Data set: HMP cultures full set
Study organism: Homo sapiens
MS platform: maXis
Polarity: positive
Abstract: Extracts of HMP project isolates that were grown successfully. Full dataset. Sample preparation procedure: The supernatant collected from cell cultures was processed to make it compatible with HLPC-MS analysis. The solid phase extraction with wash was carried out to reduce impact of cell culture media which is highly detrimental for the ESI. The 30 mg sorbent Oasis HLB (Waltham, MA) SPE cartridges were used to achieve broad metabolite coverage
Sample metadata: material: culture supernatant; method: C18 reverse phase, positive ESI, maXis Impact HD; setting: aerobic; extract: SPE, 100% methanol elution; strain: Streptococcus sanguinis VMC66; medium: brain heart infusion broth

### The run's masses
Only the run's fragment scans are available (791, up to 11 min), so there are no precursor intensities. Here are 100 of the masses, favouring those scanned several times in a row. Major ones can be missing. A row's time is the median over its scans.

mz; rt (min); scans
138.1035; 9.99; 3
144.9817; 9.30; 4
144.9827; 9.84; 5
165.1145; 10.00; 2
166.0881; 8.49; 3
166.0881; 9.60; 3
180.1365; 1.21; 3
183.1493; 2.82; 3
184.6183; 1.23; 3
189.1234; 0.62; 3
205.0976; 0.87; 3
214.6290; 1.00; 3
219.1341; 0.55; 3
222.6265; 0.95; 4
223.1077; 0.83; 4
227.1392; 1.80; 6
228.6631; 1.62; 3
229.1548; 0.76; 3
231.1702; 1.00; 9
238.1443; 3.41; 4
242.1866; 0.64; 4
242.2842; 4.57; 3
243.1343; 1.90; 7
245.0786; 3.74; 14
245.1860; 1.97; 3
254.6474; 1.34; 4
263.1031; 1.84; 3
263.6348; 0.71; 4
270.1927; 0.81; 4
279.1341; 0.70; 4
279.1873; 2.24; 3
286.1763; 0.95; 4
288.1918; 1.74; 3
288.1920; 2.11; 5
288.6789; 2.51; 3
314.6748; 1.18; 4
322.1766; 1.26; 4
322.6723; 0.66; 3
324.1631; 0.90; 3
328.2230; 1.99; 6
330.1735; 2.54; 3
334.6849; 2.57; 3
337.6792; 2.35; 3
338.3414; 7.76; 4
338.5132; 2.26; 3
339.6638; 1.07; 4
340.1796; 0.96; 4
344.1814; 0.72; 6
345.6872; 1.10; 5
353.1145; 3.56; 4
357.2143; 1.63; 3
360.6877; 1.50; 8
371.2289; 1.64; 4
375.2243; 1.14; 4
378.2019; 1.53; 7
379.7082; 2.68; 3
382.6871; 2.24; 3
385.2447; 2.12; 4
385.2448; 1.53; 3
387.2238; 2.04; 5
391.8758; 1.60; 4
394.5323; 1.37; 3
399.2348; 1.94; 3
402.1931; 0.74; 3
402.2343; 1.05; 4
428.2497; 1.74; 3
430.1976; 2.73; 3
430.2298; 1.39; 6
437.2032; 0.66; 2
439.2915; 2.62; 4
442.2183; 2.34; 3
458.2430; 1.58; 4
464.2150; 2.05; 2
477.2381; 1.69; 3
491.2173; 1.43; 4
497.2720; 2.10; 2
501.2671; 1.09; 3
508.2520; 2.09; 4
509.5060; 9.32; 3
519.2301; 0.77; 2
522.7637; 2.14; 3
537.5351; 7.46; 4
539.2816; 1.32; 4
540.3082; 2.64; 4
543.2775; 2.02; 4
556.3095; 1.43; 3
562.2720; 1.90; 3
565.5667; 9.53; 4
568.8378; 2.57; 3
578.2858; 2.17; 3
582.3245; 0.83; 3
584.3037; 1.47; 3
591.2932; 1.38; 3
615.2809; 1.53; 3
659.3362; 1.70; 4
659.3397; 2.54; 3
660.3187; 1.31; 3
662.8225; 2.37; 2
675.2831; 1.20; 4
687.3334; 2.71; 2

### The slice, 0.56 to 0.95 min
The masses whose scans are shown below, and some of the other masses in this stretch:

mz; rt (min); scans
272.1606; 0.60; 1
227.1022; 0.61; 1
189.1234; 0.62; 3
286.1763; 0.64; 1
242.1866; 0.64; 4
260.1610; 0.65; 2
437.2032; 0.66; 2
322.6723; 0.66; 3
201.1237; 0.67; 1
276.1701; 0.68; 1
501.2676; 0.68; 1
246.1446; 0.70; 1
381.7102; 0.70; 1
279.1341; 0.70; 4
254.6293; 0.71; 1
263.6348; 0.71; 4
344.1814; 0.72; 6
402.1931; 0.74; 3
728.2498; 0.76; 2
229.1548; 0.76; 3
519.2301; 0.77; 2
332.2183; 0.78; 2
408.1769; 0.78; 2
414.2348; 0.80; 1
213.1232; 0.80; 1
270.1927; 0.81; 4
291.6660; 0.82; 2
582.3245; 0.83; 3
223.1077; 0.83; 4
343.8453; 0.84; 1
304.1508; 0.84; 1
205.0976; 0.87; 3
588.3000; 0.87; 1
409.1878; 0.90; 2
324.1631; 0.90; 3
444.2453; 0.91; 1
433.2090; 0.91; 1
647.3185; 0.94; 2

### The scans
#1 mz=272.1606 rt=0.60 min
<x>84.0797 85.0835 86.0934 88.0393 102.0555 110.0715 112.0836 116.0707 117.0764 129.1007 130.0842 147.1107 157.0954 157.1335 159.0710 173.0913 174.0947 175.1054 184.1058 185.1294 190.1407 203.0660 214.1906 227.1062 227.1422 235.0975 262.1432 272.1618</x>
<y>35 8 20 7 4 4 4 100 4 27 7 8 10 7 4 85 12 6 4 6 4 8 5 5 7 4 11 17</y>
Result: Likely formula C12H21N3O4 ([M+H]+, ion C12H22N3O4+).
Chance of each structure for C12H21N3O4 [M+H]+: 0.15 Val-Gly-Pro, CC(C)C(N)C(=O)NCC(=O)N1CCCC1C(=O)O | 0.85 none of these
Peaks: m/z 84.0797 C5H10N+ loss of C7H12N2O4 | m/z 88.0393 C3H6NO2+ loss of C9H16N2O2 | m/z 102.0555 C4H8NO2+ loss of C8H14N2O2 | m/z 110.0715 C5H8N3+ loss of C7H14O4 | m/z 116.0707 C5H10NO2+ loss of C7H12N2O2 | m/z 129.1007 C6H13N2O+ loss of C6H9NO3 | m/z 157.1335 C8H17N2O+ loss of C4H5NO3 | m/z 173.0913 C7H13N2O3+ loss of C5H9NO | m/z 272.1618 C12H22N3O4+ precursor

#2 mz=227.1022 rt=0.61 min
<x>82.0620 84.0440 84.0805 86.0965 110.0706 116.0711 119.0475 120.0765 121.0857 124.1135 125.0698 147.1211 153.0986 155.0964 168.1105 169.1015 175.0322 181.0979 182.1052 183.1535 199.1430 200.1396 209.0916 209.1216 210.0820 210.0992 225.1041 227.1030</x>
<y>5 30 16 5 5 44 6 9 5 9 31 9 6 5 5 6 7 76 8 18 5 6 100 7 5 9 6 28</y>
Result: Ion formula C10H15N2O4+; adduct and structure open. May be an in-source fragment.
Peaks: m/z 84.0440 C4H6NO+ loss of C6H9NO3 | m/z 84.0805 C5H10N+ loss of C5H5NO4 | m/z 86.0965 C5H12N+ loss of C5H3NO4 | m/z 116.0711 C5H10NO2+ loss of C5H5NO2 | m/z 125.0698 C6H9N2O+ loss of C4H6O3 | m/z 181.0979 C9H13N2O2+ loss of CH2O2 | m/z 209.0916 C10H13N2O3+ loss of H2O | m/z 227.1030 C10H15N2O4+ precursor

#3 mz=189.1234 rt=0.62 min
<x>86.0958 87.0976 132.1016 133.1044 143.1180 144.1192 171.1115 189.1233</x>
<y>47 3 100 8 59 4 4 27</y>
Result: Likely formula C8H16N2O3 ([M+H]+, ion C8H17N2O3+).
Chance of each structure for C8H16N2O3 [M+H]+: 0.15 Gly-Ile, CCC(C)C(NC(=O)CN)C(=O)O | 0.12 Gly-Leu, CC(C)CC(NC(=O)CN)C(=O)O | 0.73 none of these
Peaks: m/z 86.0958 C5H12N+ loss of C3H5NO3 | m/z 132.1016 C6H14NO2+ loss of C2H3NO | m/z 143.1180 C7H15N2O+ loss of CH2O2 | m/z 171.1115 C8H15N2O2+ loss of H2O | m/z 189.1233 C8H17N2O3+ precursor

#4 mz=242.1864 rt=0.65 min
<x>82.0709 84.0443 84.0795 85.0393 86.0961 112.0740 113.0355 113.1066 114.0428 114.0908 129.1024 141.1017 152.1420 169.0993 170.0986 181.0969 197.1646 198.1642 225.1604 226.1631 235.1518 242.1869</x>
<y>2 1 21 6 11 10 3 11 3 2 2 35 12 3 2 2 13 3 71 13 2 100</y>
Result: Likely formula C12H23N3O2 ([M+H]+, ion C12H24N3O2+).
Chance of each structure for C12H23N3O2 [M+H]+: 0.40 3-(4-aminobutyl)-6-(2-methylpropyl)piperazine-2,5-dione, CC(C)CC1NC(=O)C(CCCCN)NC1=O | 0.10 3-(4-aminobutyl)-6-[(2S)-butan-2-yl]piperazine-2,5-dione, CCC(C)C1NC(=O)C(CCCCN)NC1=O (in silico) | 0.50 none of these
Peaks: m/z 84.0795 C5H10N+ loss of C7H14N2O2 | m/z 85.0393 C3H5N2O+ loss of C9H19NO | m/z 86.0961 C5H12N+ loss of C7H12N2O2 | m/z 113.1066 C6H13N2+ loss of C6H11NO2 | m/z 141.1017 C7H13N2O+ loss of C5H11NO | m/z 152.1420 C10H18N+ loss of C2H6N2O2 | m/z 197.1646 C11H21N2O+ loss of CH3NO | m/z 225.1604 C12H21N2O2+ loss of NH3 | m/z 242.1869 C12H24N3O2+ precursor

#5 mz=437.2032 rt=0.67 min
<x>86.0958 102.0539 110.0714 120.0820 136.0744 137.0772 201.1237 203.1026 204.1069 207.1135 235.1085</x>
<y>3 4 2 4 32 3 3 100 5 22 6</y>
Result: Likely formula C20H28N4O7 ([M+H]+, ion C20H29N4O7+).
Chance of each structure for C20H28N4O7 [M+H]+: 0.21 CC(N)C(=O)NC(Cc1ccc(O)cc1)C(=O)N1CCCC1C(=O)NC(CO)C(=O)O (in silico) | 0.79 none of these
Peaks: m/z 136.0744 C8H10NO+ | m/z 203.1026 C8H15N2O4+ | m/z 207.1135 C11H15N2O2+ | m/z 235.1085 C12H15N2O3+

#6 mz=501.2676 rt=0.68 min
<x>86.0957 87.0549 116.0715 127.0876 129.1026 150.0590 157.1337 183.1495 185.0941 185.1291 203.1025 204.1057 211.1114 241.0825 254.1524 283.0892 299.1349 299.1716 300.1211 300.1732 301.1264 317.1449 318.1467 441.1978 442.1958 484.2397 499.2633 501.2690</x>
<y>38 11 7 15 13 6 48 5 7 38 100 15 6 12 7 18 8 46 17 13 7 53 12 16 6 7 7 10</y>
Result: Likely formula C21H36N6O8 ([M+H]+, ion C21H37N6O8+). Class: Polypeptides.
Peaks: m/z 86.0957 C5H12N+ | m/z 87.0549 C3H7N2O+ | m/z 116.0715 C5H10NO2+ | m/z 129.1026 C6H13N2O+ | m/z 157.1337 C8H17N2O+ | m/z 183.1495 C10H19N2O+ | m/z 185.1291 C9H17N2O2+ | m/z 211.1114 C15H15O+ | m/z 254.1524 C17H20NO+ | m/z 283.0892 C7H15N4O8+ | m/z 299.1349 C12H19N4O5+ | m/z 299.1716 C13H23N4O4+ | m/z 300.1211 C14H20O7+• | m/z 317.1449 C12H21N4O6+ loss of C9H16N2O2 | m/z 441.1978 C19H29N4O8+ loss of C2H8N2 | m/z 484.2397 C21H34N5O8+ loss of NH3

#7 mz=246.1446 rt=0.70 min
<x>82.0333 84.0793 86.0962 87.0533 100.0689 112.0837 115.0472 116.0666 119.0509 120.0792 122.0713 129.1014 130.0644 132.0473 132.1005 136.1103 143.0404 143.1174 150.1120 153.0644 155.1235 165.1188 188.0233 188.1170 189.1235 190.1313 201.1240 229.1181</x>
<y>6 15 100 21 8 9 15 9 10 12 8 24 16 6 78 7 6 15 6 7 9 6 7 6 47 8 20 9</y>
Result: Likely formula C10H19N3O4 ([M+H]+, ion C10H20N3O4+).
Chance of each structure for C10H19N3O4 [M+H]+: 0.15 Gly-Gly-Ile, CCC(C)C(NC(=O)CNC(=O)CN)C(=O)O | 0.14 Gly-Gly-Leu, CC(C)CC(NC(=O)CNC(=O)CN)C(=O)O | 0.71 none of these
Peaks: m/z 84.0793 C5H10N+ loss of C5H10N2O4 | m/z 86.0962 C5H12N+ loss of C5H8N2O4 | m/z 120.0792 C8H10N+ | m/z 122.0713 C6H8N3+ | m/z 129.1014 C6H13N2O+ loss of C4H7NO3 | m/z 130.0644 C9H8N+ | m/z 132.1005 C6H14NO2+ loss of C4H6N2O2 | m/z 143.1174 C7H15N2O+ loss of C3H5NO3 | m/z 150.1120 C6H16NO3+ loss of C4H4N2O | m/z 153.0644 C7H9N2O2+ | m/z 189.1235 C8H17N2O3+ loss of C2H3NO | m/z 201.1240 C9H17N2O3+ loss of CH3NO | m/z 229.1181 C10H17N2O4+ loss of NH3

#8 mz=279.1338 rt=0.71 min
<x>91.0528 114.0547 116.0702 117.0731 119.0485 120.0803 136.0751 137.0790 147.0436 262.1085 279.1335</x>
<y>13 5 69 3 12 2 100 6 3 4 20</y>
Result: [M+H]+ of tyrosyl-proline (C14H18N2O4); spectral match. NC(Cc1ccc(O)cc1)C(=O)N1CCCC1C(=O)O Stereochemistry is not determined.
Peaks: m/z 91.0528 C7H7+ benzyl/tropylium | m/z 114.0547 C5H8NO2+ (piece *N1CCCC1C(=O)O) | m/z 116.0702 C5H10NO2+ (piece *N1CCCC1C(=O)O) | m/z 119.0485 C8H7O+ loss of C6H12N2O3 | m/z 120.0803 C8H10N+ phenylalanine immonium | m/z 136.0751 C8H10NO+ tyrosine immonium | m/z 147.0436 C9H7O2+ loss of C5H12N2O2 | m/z 262.1085 C14H16NO4+ loss of NH3 | m/z 279.1335 C14H19N2O4+ precursor

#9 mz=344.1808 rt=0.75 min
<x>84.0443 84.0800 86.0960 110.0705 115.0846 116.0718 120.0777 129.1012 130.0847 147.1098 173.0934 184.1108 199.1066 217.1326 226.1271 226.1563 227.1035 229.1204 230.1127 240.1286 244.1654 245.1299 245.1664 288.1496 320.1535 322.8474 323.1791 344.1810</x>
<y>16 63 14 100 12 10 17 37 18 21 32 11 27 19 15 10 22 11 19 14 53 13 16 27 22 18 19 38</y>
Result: Likely formula C15H25N3O6 ([M+H]+, ion C15H26N3O6+).
Peaks: m/z 84.0443 C4H6NO+ | m/z 84.0800 C5H10N+ | m/z 86.0960 C5H12N+ | m/z 110.0705 C5H8N3+ | m/z 129.1012 C6H13N2O+ | m/z 130.0847 C6H12NO2+ | m/z 173.0934 C10H11N3+• | m/z 184.1108 C13H14N+ | m/z 199.1066 C9H15N2O3+ loss of C6H11NO3 | m/z 217.1326 C13H17N2O+ | m/z 226.1271 C8H20NO6+ loss of C7H6N2 | m/z 227.1035 C10H15N2O4+ loss of C5H11NO2 | m/z 229.1204 C13H15N3O+• | m/z 230.1127 C9H16N3O4+ loss of C6H10O2 | m/z 244.1654 C11H22N3O3+ loss of C4H4O3 | m/z 344.1810 C15H26N3O6+ precursor

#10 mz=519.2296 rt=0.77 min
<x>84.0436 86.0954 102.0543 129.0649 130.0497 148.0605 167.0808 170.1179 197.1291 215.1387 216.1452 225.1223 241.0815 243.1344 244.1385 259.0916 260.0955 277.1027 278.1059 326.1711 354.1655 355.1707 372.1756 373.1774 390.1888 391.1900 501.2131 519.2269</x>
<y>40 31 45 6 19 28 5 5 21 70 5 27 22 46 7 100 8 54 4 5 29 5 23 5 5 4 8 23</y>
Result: Likely formula C21H34N4O11 ([M+H]+, ion C21H35N4O11+).
Chance of each structure for C21H34N4O11 [M+H]+: 0.15 CC(C)CC(NC(=O)C(N)CCC(=O)O)C(=O)NC(CCC(=O)O)C(=O)NC(CCC(=O)O)C(=O)O (in silico) | 0.85 none of these
Peaks: m/z 84.0436 C4H6NO+ | m/z 86.0954 C5H12N+ | m/z 102.0543 C4H8NO2+ | m/z 129.0649 C5H9N2O2+ | m/z 130.0497 C5H8NO3+ | m/z 148.0605 C5H10NO4+ | m/z 167.0808 C8H11N2O2+ | m/z 170.1179 C9H16NO2+ | m/z 197.1291 C10H17N2O2+ | m/z 215.1387 C10H19N2O3+ | m/z 225.1223 C11H17N2O3+ | m/z 241.0815 C10H13N2O5+ | m/z 243.1344 C11H19N2O4+ | m/z 259.0916 C10H15N2O6+ | m/z 277.1027 C10H17N2O7+ | m/z 326.1711 C15H24N3O5+ loss of C6H11NO6 | m/z 354.1655 C16H24N3O6+ loss of C5H11NO5 | m/z 372.1756 C16H26N3O7+ loss of C5H9NO4 | m/z 519.2269 C21H35N4O11+ precursor

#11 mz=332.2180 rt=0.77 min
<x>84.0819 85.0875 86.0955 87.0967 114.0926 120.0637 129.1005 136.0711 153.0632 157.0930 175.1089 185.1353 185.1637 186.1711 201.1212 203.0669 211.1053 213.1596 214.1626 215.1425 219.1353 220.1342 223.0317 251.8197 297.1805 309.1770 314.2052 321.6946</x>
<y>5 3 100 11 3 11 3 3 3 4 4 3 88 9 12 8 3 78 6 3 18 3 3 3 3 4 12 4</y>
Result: Likely formula C15H29N3O5 ([M+H]+, ion C15H30N3O5+). Class: Polypeptides.
Chance of each structure for C15H29N3O5 [M+H]+: 0.26 Ile-Val-Thr, CCC(C)C(N)C(=O)NC(C(=O)NC(C(=O)O)C(C)O)C(C)C | 0.21 Leu-Val-Thr, CC(C)CC(N)C(=O)NC(C(=O)NC(C(=O)O)C(C)O)C(C)C | 0.53 none of these
Peaks: m/z 86.0955 C5H12N+ | m/z 185.1637 C10H21N2O+ loss of C5H9NO4 | m/z 203.0669 C7H11N2O5+ loss of C8H19N | m/z 213.1596 C11H21N2O2+ loss of C4H9NO3 | m/z 219.1353 C12H17N3O+• | m/z 314.2052 C15H28N3O4+ loss of H2O

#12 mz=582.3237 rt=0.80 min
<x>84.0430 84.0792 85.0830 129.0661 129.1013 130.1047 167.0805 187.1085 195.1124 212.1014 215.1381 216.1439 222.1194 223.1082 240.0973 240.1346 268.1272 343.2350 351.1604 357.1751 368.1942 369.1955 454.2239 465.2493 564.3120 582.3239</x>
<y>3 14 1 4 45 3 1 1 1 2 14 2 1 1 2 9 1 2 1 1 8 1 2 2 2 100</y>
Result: Likely formula C26H43N7O8 ([M+H]+, ion C26H44N7O8+). Class: Polypeptides.
Peaks: m/z 129.0661 C5H9N2O2+ | m/z 129.1013 C6H13N2O+ | m/z 215.1381 C10H19N2O3+ | m/z 240.1346 C11H18N3O3+ | m/z 368.1942 C16H26N5O5+ | m/z 564.3120 C26H42N7O7+ loss of H2O | m/z 582.3239 C26H44N7O8+ precursor

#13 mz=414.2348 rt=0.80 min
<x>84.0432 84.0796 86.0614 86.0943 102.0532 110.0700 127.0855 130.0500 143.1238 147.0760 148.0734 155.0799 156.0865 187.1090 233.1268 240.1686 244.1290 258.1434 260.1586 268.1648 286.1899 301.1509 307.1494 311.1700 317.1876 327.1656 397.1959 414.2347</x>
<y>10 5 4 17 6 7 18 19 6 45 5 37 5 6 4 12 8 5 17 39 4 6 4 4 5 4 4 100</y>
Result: Likely formula C18H31N5O6 ([M+H]+, ion C18H32N5O6+). Class: Polypeptides.
Chance of each structure for C18H31N5O6 [M+H]+: 0.23 CC(C)CC(NC(=O)CNC(=O)C1CCCN1)C(=O)NC(CCC(N)=O)C(=O)O | 0.04 CCC(C)C(NC(=O)CNC(=O)C1CCCN1)C(=O)NC(CCC(N)=O)C(=O)O (in silico) | 0.73 none of these
Peaks: m/z 84.0432 C4H6NO+ | m/z 84.0796 C5H10N+ | m/z 110.0700 C5H8N3+ | m/z 127.0855 C6H11N2O+ | m/z 130.0500 C5H8NO3+ | m/z 147.0760 C5H11N2O3+ | m/z 156.0865 C5H10N5O+ | m/z 187.1090 C11H13N3+• | m/z 233.1268 C13H17N2O2+ loss of C5H15N3O4 | m/z 240.1686 C12H22N3O2+ loss of C6H10N2O4 | m/z 244.1290 C10H18N3O4+ loss of C8H14N2O2 | m/z 258.1434 C11H20N3O4+ loss of C7H12N2O2 | m/z 260.1586 C11H22N3O4+ loss of C7H10N2O2 | m/z 268.1648 C13H22N3O3+ loss of C5H10N2O3 | m/z 286.1899 C17H24N3O+ | m/z 301.1509 C12H21N4O5+ loss of C6H11NO | m/z 311.1700 C14H23N4O4+ loss of C4H9NO2 | m/z 327.1656 C14H23N4O5+ loss of C4H9NO | m/z 414.2347 C18H32N5O6+ precursor

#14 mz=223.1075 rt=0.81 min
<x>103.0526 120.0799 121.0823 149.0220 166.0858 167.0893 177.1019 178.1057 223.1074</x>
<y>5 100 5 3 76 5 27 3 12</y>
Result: Level 2: Glycyl-L-phenylalanine | C11H14N2O3 | [M+H]+ | NCC(=O)NC(Cc1ccccc1)C(=O)O.
Peaks: m/z 120.0799 C8H10N+ phenylalanine immonium | m/z 166.0858 C9H12NO2+ (piece *NC(Cc1ccccc1)C(=O)O) | m/z 177.1019 C10H13N2O+ loss of CH2O2 | m/z 223.1074 C11H15N2O3+ precursor

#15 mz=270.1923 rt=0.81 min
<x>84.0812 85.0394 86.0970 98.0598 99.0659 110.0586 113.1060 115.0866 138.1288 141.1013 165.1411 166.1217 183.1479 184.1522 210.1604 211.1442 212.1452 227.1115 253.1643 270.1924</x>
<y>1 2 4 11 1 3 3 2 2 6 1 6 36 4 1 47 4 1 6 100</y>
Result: Likely formula C12H23N5O2 ([M+H]+, ion C12H24N5O2+).
Chance of each structure for C12H23N5O2 [M+H]+: 0.44 cyclo(L-Leu-Arg), CC(C)CC1NC(=O)C(CCCNC(=N)N)NC1=O | 0.07 CCC(C)C1NC(=O)C(CCCNC(=N)N)NC1=O (in silico) | 0.49 none of these
Peaks: m/z 85.0394 C3H5N2O+ loss of C9H19N3O | m/z 86.0970 C5H12N+ loss of C7H12N4O2 | m/z 98.0598 C5H8NO+ loss of C7H16N4O | m/z 113.1060 C6H13N2+ loss of C6H11N3O2 | m/z 141.1013 C7H13N2O+ loss of C5H11N3O | m/z 166.1217 C10H16NO+ loss of C2H8N4O | m/z 183.1479 C10H19N2O+ loss of C2H5N3O | m/z 211.1442 C11H19N2O2+ loss of CH5N3 | m/z 253.1643 C12H21N4O2+ loss of NH3 | m/z 270.1924 C12H24N5O2+ precursor

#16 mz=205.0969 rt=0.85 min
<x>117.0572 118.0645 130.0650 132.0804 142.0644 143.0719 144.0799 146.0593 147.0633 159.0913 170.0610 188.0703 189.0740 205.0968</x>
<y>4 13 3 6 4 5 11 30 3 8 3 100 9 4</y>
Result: C11H12N2O2, seen as [M+H]+. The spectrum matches Tryptophan, c1[nH]c2ccccc2c1CC(N)C(=O)O (MSI level 2). The isomer O=C(O)CNCc1c[nH]c2ccccc12 fits about as well.
Peaks: m/z 118.0645 C8H8N+ loss of C3H5NO2 | m/z 130.0650 C9H8N+ loss of C2H5NO2 | m/z 132.0804 C9H10N+ loss of C2H3NO2 | m/z 142.0644 C10H8N+ loss of CH5NO2 | m/z 144.0799 C10H10N+ loss of CH3NO2 | m/z 146.0593 C9H8NO+ loss of C2H5NO | m/z 159.0913 C10H11N2+ loss of CH2O2 | m/z 188.0703 C11H10NO2+ loss of NH3 | m/z 205.0968 C11H13N2O2+ precursor

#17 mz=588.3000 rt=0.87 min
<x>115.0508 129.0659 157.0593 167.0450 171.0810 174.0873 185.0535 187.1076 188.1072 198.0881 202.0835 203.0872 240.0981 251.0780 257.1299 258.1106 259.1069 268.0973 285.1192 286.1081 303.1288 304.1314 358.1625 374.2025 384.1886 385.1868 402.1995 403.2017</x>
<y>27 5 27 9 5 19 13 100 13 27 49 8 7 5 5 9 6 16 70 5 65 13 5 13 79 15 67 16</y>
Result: Likely formula C24H41N7O10 ([M+H]+, ion C24H42N7O10+). Class: Carboxylic acids and derivatives.
Peaks: m/z 115.0508 C4H7N2O2+ | m/z 129.0659 C5H9N2O2+ | m/z 167.0450 C7H7N2O3+ | m/z 171.0810 C12H11O+ | m/z 174.0873 C6H12N3O3+ | m/z 187.1076 C8H15N2O3+ | m/z 188.1072 C12H14NO+ | m/z 202.0835 C8H8N7+ | m/z 259.1069 C14H15N2O3+ | m/z 358.1625 C15H24N3O7+

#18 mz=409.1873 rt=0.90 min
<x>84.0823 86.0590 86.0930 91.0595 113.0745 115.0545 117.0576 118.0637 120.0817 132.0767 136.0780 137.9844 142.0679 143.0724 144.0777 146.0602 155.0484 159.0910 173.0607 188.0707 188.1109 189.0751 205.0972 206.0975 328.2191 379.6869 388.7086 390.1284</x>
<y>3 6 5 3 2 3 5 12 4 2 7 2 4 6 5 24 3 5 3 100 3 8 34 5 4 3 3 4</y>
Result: Elutes with scan 16, and the two masses fit one molecule, C11H12N2O2, as [M+H]+ there and [2M+H]+ here. The ion is then C22H25N4O4+.
Peaks: m/z 86.0590 C4H8NO+ | m/z 118.0637 C8H8N+ | m/z 146.0602 C9H8NO+ | m/z 159.0910 C10H11N2+ | m/z 188.0707 C11H10NO2+ | m/z 205.0972 C11H13N2O2+

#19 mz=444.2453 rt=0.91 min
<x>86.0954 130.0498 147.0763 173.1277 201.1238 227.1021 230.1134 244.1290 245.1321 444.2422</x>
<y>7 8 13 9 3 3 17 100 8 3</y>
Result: Likely formula C19H33N5O7 ([M+H]+, ion C19H34N5O7+).
Chance of each structure for C19H33N5O7 [M+H]+: 0.13 CCC(C)C(NC(=O)C(N)CO)C(=O)N1CCCC1C(=O)NC(CCC(N)=O)C(=O)O (in silico) | 0.06 CC(C)CC(NC(=O)C(N)CO)C(=O)N1CCCC1C(=O)NC(CCC(N)=O)C(=O)O (in silico) | 0.81 none of these
Peaks: m/z 86.0954 C5H12N+ | m/z 130.0498 C5H8NO3+ | m/z 147.0763 C5H11N2O3+ | m/z 173.1277 C8H17N2O2+ | m/z 230.1134 C9H16N3O4+ | m/z 244.1290 C10H18N3O4+ | m/z 444.2422 C19H34N5O7+ precursor

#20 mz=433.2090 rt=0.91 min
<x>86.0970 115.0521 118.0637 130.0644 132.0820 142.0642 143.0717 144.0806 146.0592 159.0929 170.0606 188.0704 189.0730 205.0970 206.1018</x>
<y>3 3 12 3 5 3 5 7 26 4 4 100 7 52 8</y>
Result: Likely formula C21H28N4O6 ([M+H]+, ion C21H29N4O6+).
Peaks: m/z 118.0637 C8H8N+ | m/z 144.0806 C10H10N+ | m/z 146.0592 C9H8NO+ | m/z 188.0704 C11H10NO2+ | m/z 205.0970 C11H13N2O2+

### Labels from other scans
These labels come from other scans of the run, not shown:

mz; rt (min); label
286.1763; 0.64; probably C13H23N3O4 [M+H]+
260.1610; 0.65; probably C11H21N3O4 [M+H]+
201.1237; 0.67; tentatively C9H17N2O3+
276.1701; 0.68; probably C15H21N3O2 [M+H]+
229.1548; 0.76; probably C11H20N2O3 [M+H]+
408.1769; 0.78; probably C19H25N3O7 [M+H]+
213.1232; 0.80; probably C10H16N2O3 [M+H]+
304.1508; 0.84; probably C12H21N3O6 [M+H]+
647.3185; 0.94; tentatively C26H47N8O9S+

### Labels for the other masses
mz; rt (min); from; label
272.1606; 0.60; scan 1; probably C12H21N3O4 [M+H]+
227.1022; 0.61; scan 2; C10H15N2O4+
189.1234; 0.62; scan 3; probably C8H16N2O3 [M+H]+
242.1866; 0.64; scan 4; probably C12H23N3O2 [M+H]+
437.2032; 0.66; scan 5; probably C20H28N4O7 [M+H]+
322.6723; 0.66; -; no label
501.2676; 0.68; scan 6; probably C21H36N6O8 [M+H]+
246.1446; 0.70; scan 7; probably C10H19N3O4 [M+H]+
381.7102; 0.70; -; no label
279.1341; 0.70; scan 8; putatively tyrosyl-proline, C14H18N2O4 [M+H]+
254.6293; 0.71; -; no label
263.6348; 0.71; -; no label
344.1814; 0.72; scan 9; probably C15H25N3O6 [M+H]+
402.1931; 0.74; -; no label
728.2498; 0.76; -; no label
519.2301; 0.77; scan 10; probably C21H34N4O11 [M+H]+
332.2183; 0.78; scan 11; probably C15H29N3O5 [M+H]+
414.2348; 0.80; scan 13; probably C18H31N5O6 [M+H]+
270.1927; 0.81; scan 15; probably C12H23N5O2 [M+H]+
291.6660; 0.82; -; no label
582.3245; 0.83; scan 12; probably C26H43N7O8 [M+H]+
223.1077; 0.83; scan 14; putatively Glycyl-L-phenylalanine, C11H14N2O3 [M+H]+
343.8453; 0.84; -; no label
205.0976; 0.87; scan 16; putatively Tryptophan or an isomer, C11H12N2O2 [M+H]+
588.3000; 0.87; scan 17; probably C24H41N7O10 [M+H]+
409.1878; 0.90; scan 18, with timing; probably [2M+H]+ of the molecule that gives 205.0976 (putatively Tryptophan or an isomer)
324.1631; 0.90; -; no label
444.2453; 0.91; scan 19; probably C19H33N5O7 [M+H]+
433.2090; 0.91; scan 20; probably C21H28N4O6 [M+H]+

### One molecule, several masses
- At 0.87 min, 2 masses probably come from one molecule, putatively Tryptophan or an isomer (C11H12N2O2): 205.0976 [M+H]+ and 409.1878 [2M+H]+.